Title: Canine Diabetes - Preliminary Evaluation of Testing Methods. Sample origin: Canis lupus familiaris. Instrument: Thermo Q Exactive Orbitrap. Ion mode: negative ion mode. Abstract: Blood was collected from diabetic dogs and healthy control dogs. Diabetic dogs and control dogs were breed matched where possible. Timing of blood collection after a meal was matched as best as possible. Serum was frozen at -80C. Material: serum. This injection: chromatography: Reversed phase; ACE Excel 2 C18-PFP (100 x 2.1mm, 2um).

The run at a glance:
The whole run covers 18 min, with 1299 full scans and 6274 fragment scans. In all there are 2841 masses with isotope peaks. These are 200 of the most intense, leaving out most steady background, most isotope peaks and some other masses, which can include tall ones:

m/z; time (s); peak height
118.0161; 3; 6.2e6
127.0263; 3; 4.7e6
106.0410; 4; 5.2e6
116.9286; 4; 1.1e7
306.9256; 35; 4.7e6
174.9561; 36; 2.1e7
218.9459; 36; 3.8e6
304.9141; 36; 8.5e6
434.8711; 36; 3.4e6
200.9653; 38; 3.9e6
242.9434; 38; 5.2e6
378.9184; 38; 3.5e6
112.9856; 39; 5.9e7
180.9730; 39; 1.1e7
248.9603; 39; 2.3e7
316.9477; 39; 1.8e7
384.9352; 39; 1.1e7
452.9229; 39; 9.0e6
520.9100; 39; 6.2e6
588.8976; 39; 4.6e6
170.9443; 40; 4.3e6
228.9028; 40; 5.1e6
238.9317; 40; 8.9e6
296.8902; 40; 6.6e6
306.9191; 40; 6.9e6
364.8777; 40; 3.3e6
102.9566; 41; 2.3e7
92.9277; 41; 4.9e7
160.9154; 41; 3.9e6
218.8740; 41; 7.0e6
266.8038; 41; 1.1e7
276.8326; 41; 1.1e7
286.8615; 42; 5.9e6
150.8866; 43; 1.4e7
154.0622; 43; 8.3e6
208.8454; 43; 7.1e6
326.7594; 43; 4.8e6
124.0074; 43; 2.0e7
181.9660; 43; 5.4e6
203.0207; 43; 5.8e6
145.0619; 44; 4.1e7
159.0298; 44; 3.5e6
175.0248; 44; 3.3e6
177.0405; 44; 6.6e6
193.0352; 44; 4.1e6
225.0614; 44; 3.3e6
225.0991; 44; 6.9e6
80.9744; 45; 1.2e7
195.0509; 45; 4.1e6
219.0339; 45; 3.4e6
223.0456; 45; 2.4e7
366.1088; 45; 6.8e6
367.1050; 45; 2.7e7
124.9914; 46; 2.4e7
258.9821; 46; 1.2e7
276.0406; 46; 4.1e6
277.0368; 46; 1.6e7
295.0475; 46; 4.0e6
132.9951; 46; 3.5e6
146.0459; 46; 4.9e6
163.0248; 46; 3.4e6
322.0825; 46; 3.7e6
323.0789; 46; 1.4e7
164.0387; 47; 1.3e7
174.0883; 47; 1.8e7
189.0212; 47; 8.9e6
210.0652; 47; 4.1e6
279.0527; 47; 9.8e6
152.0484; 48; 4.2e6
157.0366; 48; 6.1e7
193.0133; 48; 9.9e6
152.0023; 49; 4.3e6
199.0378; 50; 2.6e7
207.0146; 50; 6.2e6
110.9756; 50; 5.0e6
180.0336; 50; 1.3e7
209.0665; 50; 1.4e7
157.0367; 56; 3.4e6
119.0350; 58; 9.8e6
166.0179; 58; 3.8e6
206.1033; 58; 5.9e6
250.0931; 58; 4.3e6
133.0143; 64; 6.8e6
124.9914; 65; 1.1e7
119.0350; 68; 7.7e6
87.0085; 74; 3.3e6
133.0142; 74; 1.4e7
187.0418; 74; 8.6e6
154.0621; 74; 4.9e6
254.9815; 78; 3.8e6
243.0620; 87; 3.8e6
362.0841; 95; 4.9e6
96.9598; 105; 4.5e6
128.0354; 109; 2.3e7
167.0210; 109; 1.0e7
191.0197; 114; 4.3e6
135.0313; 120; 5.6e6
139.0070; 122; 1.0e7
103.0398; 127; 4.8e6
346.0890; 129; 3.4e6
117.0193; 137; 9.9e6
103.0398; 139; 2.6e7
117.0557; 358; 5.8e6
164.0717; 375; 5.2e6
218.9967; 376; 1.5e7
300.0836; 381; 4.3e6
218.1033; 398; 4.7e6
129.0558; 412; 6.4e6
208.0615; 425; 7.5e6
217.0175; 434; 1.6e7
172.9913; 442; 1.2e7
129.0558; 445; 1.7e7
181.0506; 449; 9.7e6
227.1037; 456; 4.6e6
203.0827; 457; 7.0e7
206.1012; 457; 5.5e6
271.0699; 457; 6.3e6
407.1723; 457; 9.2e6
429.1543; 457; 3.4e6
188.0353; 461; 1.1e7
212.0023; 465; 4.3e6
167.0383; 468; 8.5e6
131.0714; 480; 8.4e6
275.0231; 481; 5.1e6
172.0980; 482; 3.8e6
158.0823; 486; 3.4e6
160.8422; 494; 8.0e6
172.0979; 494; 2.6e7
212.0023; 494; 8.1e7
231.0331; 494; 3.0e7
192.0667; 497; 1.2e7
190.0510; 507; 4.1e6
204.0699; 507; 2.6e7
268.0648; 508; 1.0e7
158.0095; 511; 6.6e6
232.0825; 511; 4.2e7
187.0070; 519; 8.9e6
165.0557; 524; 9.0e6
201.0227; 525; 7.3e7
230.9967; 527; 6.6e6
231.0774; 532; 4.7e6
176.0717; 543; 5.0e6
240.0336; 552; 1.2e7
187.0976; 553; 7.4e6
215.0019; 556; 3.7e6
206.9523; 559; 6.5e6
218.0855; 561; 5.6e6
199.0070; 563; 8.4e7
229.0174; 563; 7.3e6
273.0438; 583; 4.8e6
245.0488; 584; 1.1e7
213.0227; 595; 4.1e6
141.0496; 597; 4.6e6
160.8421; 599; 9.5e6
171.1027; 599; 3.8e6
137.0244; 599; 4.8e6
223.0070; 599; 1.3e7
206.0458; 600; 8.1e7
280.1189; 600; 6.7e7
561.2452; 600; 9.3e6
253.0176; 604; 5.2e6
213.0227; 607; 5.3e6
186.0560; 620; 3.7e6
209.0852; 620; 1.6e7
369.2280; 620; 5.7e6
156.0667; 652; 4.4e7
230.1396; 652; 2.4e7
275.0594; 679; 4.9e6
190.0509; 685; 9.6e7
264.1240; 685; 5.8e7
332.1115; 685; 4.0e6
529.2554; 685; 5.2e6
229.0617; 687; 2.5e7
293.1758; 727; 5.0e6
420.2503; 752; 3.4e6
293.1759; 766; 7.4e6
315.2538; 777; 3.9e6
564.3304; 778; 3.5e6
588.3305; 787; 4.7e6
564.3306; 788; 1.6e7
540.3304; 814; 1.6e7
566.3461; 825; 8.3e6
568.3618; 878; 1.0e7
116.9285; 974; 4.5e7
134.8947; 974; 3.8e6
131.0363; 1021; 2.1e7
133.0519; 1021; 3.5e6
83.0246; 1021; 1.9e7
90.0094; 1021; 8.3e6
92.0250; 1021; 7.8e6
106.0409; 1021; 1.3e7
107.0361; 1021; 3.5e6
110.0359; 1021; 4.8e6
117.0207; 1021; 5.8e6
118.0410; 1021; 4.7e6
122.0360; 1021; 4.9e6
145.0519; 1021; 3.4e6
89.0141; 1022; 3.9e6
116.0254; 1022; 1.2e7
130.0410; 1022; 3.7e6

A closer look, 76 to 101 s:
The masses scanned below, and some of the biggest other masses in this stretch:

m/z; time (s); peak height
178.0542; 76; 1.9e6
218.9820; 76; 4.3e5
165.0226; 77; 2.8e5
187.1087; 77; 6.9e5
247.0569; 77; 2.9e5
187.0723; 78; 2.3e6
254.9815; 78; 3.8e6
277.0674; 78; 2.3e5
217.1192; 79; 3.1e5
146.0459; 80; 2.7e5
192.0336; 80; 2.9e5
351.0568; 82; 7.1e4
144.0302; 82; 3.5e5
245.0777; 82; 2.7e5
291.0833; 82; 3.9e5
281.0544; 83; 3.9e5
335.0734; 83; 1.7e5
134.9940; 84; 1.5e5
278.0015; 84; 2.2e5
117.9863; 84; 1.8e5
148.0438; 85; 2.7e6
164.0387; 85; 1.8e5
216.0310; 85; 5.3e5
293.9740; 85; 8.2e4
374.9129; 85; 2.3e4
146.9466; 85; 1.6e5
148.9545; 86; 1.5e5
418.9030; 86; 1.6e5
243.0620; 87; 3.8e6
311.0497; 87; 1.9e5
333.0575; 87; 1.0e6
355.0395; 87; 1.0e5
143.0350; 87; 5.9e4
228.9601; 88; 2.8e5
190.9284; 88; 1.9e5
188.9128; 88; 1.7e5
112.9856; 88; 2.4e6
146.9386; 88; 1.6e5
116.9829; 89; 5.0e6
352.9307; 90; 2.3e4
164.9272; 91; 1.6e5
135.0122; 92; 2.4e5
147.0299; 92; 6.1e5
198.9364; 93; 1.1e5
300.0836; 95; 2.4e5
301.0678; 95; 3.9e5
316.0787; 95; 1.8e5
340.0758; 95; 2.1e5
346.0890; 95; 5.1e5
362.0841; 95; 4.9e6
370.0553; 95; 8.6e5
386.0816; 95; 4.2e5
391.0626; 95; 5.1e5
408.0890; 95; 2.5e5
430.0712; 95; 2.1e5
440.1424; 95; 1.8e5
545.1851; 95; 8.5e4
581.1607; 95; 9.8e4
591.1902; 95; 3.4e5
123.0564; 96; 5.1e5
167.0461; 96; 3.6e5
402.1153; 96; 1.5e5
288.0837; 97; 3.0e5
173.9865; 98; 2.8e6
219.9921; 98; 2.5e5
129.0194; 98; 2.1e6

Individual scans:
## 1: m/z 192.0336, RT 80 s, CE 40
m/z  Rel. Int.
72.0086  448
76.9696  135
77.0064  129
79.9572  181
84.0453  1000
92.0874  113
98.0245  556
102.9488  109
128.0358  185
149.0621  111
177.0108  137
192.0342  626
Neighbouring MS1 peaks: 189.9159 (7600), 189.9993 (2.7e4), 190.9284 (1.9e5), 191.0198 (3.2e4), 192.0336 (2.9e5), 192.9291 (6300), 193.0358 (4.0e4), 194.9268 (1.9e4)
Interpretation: Ion C6H10NO4S-, likely [M-H]- of C6H11NO4S; structure open. Likely class: Carboxylic acids and derivatives.
Peak assignments: m/z 192.0342 C6H10NO4S- precursor | m/z 128.0358 C5H6NO3- | m/z 98.0245 C4H4NO2- | m/z 84.0453 C4H6NO- | m/z 77.0064 C2H5OS- | m/z 76.9696 CHO2S- | m/z 72.0086 C2H2NO2-
Ranked candidates for C6H11NO4S [M-H]-: 2-acetamido-3-methylsulfinylpropanoic acid, CC(=O)NC(C[S+](C)[O-])C(=O)O (6%) | 2-formamido-4-methylsulfinylbutanoic acid, CS(=O)CCC(NC=O)C(=O)O (in silico) (4%) | not listed (90%)

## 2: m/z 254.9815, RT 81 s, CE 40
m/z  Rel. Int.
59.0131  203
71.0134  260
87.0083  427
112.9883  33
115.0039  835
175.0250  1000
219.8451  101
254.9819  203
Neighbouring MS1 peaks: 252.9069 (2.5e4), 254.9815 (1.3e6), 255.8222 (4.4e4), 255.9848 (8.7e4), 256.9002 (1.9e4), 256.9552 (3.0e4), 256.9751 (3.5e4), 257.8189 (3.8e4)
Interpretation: Ion C6H7O9S-, likely [M-H]- of C6H8O9S; structure open.
Peak assignments: m/z 254.9819 C6H7O9S- precursor | m/z 175.0250 C6H7O6- | m/z 115.0039 C4H3O4- | m/z 87.0083 C3H3O3- | m/z 71.0134 C3H3O2- | m/z 59.0131 C2H3O2-
Ranked candidates for C6H8O9S [M-H]-: ascorbic acid 2-sulfate, O=C1OC(C(O)CO)C(O)=C1OS(=O)(=O)O (17%) | Ascorbic acid 3-sulfate, O=C1OC(C(O)CO)C(OS(=O)(=O)O)=C1O (13%) | not listed (70%)

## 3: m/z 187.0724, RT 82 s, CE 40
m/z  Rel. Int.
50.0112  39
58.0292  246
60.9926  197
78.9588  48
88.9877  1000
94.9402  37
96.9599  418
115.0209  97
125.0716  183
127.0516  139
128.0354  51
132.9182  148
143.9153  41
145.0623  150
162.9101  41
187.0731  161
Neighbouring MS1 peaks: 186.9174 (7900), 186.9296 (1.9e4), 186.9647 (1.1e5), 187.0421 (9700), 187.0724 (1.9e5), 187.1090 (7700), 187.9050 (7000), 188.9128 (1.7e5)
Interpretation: The ion is C7H11N2O4-.
Peak assignments: m/z 187.0731 C7H11N2O4- precursor | m/z 145.0623 C5H9N2O3- | m/z 128.0354 C5H6NO3- | m/z 127.0516 C5H7N2O2- | m/z 125.0716 C6H9N2O- | m/z 88.9877 C2HO4- | m/z 60.9926 CHO3- | m/z 58.0292 C2H4NO-

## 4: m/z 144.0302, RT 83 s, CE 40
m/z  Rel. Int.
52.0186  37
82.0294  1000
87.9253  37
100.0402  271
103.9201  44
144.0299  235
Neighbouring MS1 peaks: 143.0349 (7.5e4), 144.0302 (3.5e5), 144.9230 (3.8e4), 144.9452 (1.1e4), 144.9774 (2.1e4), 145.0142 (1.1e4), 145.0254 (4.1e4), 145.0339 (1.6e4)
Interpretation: The ion is C5H6NO4-.
Peak assignments: m/z 144.0299 C5H6NO4- precursor | m/z 100.0402 C4H6NO2- | m/z 82.0294 C4H4NO-

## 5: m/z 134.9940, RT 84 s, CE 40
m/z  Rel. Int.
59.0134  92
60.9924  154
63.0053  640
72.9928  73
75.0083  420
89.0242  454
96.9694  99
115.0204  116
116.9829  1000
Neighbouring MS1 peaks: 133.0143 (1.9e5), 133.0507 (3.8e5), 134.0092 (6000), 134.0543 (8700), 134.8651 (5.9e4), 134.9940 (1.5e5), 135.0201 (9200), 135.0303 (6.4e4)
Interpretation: Tentative composition C3H3O6-.
Peak assignments: m/z 116.9829 C3HO5- | m/z 72.9928 C2HO3- | m/z 60.9924 CHO3-

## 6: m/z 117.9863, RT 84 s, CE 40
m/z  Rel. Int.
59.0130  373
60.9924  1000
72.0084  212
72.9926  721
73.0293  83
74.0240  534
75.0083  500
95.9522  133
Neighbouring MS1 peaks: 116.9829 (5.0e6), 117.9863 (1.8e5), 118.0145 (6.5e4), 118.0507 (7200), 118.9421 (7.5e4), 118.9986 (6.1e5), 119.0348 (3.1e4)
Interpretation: The ion is C3HO5-. The selected precursor is its M+1 isotope peak.

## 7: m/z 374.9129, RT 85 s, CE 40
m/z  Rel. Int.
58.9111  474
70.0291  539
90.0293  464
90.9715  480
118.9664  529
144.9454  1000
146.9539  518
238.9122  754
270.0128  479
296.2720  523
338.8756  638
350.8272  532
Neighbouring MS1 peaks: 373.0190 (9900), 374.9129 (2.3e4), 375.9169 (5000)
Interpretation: Reads as inorganic or metal-containing ion.

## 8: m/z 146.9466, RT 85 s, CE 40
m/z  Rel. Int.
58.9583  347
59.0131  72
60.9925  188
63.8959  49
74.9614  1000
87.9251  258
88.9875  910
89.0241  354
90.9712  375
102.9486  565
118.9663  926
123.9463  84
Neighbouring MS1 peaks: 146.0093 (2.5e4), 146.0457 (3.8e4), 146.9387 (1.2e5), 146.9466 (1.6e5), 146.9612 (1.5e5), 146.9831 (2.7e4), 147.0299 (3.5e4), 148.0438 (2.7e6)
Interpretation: Reads as inorganic or metal-containing ion. The spectrum may be mixed.

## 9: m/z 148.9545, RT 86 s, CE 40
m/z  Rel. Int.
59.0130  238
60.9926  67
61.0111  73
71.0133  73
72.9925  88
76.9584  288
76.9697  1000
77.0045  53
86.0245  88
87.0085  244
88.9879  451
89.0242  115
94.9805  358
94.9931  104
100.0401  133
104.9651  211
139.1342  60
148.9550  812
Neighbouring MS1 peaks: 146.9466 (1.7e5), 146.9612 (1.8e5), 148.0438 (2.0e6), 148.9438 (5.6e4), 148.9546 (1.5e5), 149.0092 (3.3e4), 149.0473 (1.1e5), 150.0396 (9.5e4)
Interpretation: Reads as inorganic or metal-containing ion. The spectrum may be mixed.

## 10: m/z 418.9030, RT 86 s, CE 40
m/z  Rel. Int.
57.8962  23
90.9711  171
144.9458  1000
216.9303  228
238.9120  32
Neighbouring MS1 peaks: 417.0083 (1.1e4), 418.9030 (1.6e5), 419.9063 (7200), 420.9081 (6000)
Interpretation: Reads as inorganic or metal-containing ion.

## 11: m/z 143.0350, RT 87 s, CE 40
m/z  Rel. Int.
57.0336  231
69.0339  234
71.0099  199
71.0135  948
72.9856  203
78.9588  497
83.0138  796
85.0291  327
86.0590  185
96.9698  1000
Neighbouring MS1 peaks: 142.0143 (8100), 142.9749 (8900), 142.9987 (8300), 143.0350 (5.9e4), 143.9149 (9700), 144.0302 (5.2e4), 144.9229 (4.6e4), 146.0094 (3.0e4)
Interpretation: Tentative composition C6H7O4-.
Peak assignments: m/z 85.0291 C4H5O2- | m/z 83.0138 C4H3O2- | m/z 71.0135 C3H3O2- | m/z 69.0339 C4H5O- | m/z 57.0336 C3H5O-

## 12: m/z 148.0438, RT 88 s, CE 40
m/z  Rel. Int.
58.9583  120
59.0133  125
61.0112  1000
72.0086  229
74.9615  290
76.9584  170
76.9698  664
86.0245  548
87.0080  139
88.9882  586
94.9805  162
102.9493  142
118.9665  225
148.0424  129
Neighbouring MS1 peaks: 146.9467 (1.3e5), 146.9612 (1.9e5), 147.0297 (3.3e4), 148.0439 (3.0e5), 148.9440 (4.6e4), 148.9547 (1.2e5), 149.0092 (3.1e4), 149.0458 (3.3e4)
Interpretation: Ion C5H10NO2S-, likely [M-H]- of C5H11NO2S; structure open.
Peak assignments: m/z 148.0424 C5H10NO2S- precursor | m/z 86.0245 C3H4NO2- | m/z 76.9698 CHO2S- | m/z 72.0086 C2H2NO2- | m/z 61.0112 C2H5S- | m/z 59.0133 C2H3O2-
Ranked candidates for C5H11NO2S [M-H]-: S-Ethyl-cysteine, CCSCC(N)C(=O)O (19%) | 2-amino-3-dimethylsulfoniopropanoate, C[S+](C)CC(N)C(=O)[O-] (7%) | not listed (74%)

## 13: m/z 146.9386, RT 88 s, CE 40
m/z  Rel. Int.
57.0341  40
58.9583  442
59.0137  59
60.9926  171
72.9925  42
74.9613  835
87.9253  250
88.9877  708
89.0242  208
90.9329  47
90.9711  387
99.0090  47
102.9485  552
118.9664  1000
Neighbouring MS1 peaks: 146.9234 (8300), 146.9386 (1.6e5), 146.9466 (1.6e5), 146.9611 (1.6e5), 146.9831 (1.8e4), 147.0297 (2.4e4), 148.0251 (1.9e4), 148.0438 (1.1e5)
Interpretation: Reads as inorganic or metal-containing ion. The spectrum may be mixed.

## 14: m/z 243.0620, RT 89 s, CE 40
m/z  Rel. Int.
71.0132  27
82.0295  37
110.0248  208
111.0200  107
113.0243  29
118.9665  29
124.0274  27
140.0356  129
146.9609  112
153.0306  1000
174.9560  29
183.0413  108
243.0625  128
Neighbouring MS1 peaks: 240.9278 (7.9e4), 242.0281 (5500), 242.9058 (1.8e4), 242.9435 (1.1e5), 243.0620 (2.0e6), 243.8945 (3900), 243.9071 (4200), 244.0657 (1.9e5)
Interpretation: Pseudouridine, C9H12N2O6, [M-H]-, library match (level 2). SMILES OCC1OC(c2cnc(O)nc2O)C(O)C1O No standard was run, so an isomer is possible.
Peak assignments: m/z 243.0625 C9H11N2O6- precursor | m/z 183.0413 C7H7N2O4- | m/z 153.0306 C6H5N2O3- | m/z 140.0356 C6H6NO3- | m/z 111.0200 C4H3N2O2- | m/z 110.0248 C5H4NO2-

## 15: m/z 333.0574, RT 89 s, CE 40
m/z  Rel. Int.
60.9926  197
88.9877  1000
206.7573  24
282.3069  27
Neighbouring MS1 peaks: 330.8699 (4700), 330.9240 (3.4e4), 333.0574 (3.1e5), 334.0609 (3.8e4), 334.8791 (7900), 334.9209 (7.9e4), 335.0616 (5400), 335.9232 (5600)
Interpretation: Reads as inorganic or metal-containing ion.

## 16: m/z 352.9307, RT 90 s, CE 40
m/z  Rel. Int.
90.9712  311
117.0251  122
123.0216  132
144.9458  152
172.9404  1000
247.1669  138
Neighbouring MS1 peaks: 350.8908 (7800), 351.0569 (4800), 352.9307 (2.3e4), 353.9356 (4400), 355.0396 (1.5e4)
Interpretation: Reads as inorganic or metal-containing ion.

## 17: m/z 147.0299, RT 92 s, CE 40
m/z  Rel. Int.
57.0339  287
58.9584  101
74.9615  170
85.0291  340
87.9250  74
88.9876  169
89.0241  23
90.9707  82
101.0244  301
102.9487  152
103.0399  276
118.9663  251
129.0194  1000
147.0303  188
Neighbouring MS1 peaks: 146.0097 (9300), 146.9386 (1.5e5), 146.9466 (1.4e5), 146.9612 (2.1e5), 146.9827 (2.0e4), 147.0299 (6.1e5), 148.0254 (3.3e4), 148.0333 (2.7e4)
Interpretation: The ion is C5H7O5-.
Peak assignments: m/z 147.0303 C5H7O5- precursor | m/z 129.0194 C5H5O4- | m/z 103.0399 C4H7O3- | m/z 101.0244 C4H5O3- | m/z 88.9876 C2HO4- | m/z 85.0291 C4H5O2- | m/z 57.0339 C3H5O-

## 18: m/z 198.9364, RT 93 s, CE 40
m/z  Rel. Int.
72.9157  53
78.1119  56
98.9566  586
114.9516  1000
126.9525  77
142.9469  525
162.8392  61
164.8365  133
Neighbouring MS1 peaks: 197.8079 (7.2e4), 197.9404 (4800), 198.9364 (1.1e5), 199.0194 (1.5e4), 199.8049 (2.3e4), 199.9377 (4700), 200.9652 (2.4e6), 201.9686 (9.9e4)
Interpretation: Reads as inorganic or metal-containing ion.

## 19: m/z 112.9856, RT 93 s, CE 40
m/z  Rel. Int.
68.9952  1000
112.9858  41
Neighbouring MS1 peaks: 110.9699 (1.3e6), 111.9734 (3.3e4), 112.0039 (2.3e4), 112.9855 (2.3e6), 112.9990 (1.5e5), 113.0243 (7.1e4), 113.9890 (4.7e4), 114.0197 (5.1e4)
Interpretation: [M-H]- of C2HF3O2, probably Trifluoroacetic acid, O=C(O)C(F)(F)F. Likely class: Carboxylic acids and derivatives.
Peak assignments: m/z 112.9858 C2F3O2- precursor | m/z 68.9952 CF3-
Ranked candidates for C2HF3O2 [M-H]-: Trifluoroacetic acid, O=C(O)C(F)(F)F (82%) | not listed (18%)

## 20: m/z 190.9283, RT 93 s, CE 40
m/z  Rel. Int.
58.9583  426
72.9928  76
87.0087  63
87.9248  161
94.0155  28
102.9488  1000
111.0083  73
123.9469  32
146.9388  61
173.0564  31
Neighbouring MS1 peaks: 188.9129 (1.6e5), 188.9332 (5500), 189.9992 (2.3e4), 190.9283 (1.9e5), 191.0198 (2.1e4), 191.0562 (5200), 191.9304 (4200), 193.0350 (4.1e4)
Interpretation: Reads as inorganic or metal-containing ion.

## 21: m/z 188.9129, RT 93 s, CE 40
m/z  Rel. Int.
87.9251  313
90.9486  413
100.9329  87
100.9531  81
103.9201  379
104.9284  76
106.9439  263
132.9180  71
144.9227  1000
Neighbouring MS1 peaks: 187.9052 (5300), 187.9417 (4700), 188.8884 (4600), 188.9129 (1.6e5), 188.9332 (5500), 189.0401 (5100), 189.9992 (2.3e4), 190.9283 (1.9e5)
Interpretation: Reads as inorganic or metal-containing ion.

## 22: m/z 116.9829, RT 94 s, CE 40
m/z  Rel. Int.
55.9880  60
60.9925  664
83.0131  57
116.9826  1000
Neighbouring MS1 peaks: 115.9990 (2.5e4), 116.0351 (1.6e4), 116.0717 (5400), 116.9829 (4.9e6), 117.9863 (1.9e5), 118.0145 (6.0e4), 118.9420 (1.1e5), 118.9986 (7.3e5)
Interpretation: Ion C3HO5-, likely [M-H]- of C3H2O5; structure open.
Peak assignments: m/z 116.9826 C3HO5- precursor | m/z 60.9925 CHO3-
Ranked candidates for C3H2O5 [M-H]-: Mesoxalic acid, O=C(O)C(=O)C(=O)O (28%) | not listed (72%)

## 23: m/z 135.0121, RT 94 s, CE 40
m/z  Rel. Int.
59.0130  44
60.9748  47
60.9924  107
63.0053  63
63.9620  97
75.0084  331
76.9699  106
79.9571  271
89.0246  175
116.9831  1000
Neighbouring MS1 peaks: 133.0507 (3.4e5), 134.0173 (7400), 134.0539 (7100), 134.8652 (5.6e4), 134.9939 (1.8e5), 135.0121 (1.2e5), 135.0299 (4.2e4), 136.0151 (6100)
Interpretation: Tentative composition C4H7O3S-. The spectrum may be mixed.

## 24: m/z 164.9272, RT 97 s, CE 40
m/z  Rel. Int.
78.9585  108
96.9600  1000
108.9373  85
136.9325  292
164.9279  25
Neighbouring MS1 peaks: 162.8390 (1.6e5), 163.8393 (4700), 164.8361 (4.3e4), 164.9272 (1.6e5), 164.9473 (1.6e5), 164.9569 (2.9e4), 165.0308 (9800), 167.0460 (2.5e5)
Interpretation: Reads as inorganic or metal-containing ion. The spectrum may be mixed.

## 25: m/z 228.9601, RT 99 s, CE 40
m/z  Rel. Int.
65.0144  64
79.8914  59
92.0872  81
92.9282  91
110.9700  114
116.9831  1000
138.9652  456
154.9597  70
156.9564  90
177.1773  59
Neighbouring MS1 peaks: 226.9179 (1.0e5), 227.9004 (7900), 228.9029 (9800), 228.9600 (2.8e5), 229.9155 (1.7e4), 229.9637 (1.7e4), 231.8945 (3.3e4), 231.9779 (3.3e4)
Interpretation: Reads as inorganic or metal-containing ion.

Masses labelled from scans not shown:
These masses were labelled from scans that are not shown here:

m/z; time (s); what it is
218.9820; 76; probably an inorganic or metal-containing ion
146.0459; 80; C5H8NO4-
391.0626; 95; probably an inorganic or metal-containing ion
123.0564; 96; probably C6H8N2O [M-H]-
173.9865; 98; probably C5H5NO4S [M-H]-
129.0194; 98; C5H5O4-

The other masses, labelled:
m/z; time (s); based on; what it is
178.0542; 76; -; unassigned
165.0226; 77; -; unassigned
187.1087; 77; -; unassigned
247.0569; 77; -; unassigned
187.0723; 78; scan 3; C7H11N2O4-
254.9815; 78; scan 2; probably C6H8O9S [M-H]-
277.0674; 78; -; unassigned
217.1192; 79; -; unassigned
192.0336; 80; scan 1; probably C6H11NO4S [M-H]-
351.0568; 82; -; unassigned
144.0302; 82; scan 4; C5H6NO4-
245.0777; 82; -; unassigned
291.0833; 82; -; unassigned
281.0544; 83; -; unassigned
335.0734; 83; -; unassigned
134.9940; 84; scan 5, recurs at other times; tentatively C3H3O6- (perhaps background, or a peak's tail)
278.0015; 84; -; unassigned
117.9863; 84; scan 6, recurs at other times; perhaps an isotope peak of C3HO5- (perhaps background, or a peak's tail)
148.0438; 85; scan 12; probably C5H11NO2S [M-H]-
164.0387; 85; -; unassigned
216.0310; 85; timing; probably [M-H+HCOONa]- of the molecule that gives 148.0438 (C5H11NO2S)
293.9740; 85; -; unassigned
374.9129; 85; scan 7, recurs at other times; probably an inorganic or metal-containing ion (perhaps background, or a peak's tail)
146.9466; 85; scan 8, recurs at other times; probably an inorganic or metal-containing ion (perhaps background, or a peak's tail)
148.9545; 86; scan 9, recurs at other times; probably an inorganic or metal-containing ion (perhaps background, or a peak's tail)
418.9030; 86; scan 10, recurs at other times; probably an inorganic or metal-containing ion (perhaps background, or a peak's tail)
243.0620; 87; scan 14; putatively Pseudouridine, C9H12N2O6 [M-H]-
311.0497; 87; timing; probably [M-H+HCOONa]- of the molecule that gives 243.0620 (putatively Pseudouridine)
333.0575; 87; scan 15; probably an inorganic or metal-containing ion
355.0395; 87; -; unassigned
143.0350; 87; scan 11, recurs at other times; tentatively C6H7O4- (perhaps background, or a peak's tail)
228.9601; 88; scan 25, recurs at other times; probably an inorganic or metal-containing ion (perhaps background, or a peak's tail)
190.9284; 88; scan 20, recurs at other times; probably an inorganic or metal-containing ion (perhaps background, or a peak's tail)
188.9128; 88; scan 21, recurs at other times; probably an inorganic or metal-containing ion (perhaps background, or a peak's tail)
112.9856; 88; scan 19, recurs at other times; likely Trifluoroacetic acid, C2HF3O2 [M-H]-, usually a lab contaminant (perhaps background, or a peak's tail)
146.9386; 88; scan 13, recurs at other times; probably an inorganic or metal-containing ion (perhaps background, or a peak's tail)
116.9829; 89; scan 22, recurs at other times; probably C3H2O5 [M-H]- (perhaps background, or a peak's tail)
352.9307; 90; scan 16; probably an inorganic or metal-containing ion
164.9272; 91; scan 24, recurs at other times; probably an inorganic or metal-containing ion (perhaps background, or a peak's tail)
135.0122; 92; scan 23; tentatively C4H7O3S- (the spectrum may be mixed)
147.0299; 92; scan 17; C5H7O5-
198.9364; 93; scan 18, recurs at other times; probably an inorganic or metal-containing ion (perhaps background, or a peak's tail)
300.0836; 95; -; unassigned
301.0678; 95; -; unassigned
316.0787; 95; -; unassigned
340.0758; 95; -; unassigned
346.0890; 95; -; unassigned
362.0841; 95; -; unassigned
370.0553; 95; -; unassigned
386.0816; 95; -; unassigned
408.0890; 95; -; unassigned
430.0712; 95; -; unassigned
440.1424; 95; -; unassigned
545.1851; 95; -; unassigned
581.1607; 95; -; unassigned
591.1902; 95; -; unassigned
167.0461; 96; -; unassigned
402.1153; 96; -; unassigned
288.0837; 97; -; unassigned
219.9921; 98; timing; probably [M+HCOO]- of the molecule that gives 173.9865 (C5H5NO4S)

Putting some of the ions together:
- At 85 s, 2 masses probably come from one molecule, C5H11NO2S: 148.0438 [M-H]- and 216.0310 [M-H+HCOONa]-.
- At 87 s, 2 masses probably come from one molecule, putatively Pseudouridine (C9H12N2O6): 243.0620 [M-H]- and 311.0497 [M-H+HCOONa]-.
- At 98 s, 2 masses probably come from one molecule, C5H5NO4S: 173.9865 [M-H]- and 219.9921 [M+HCOO]-.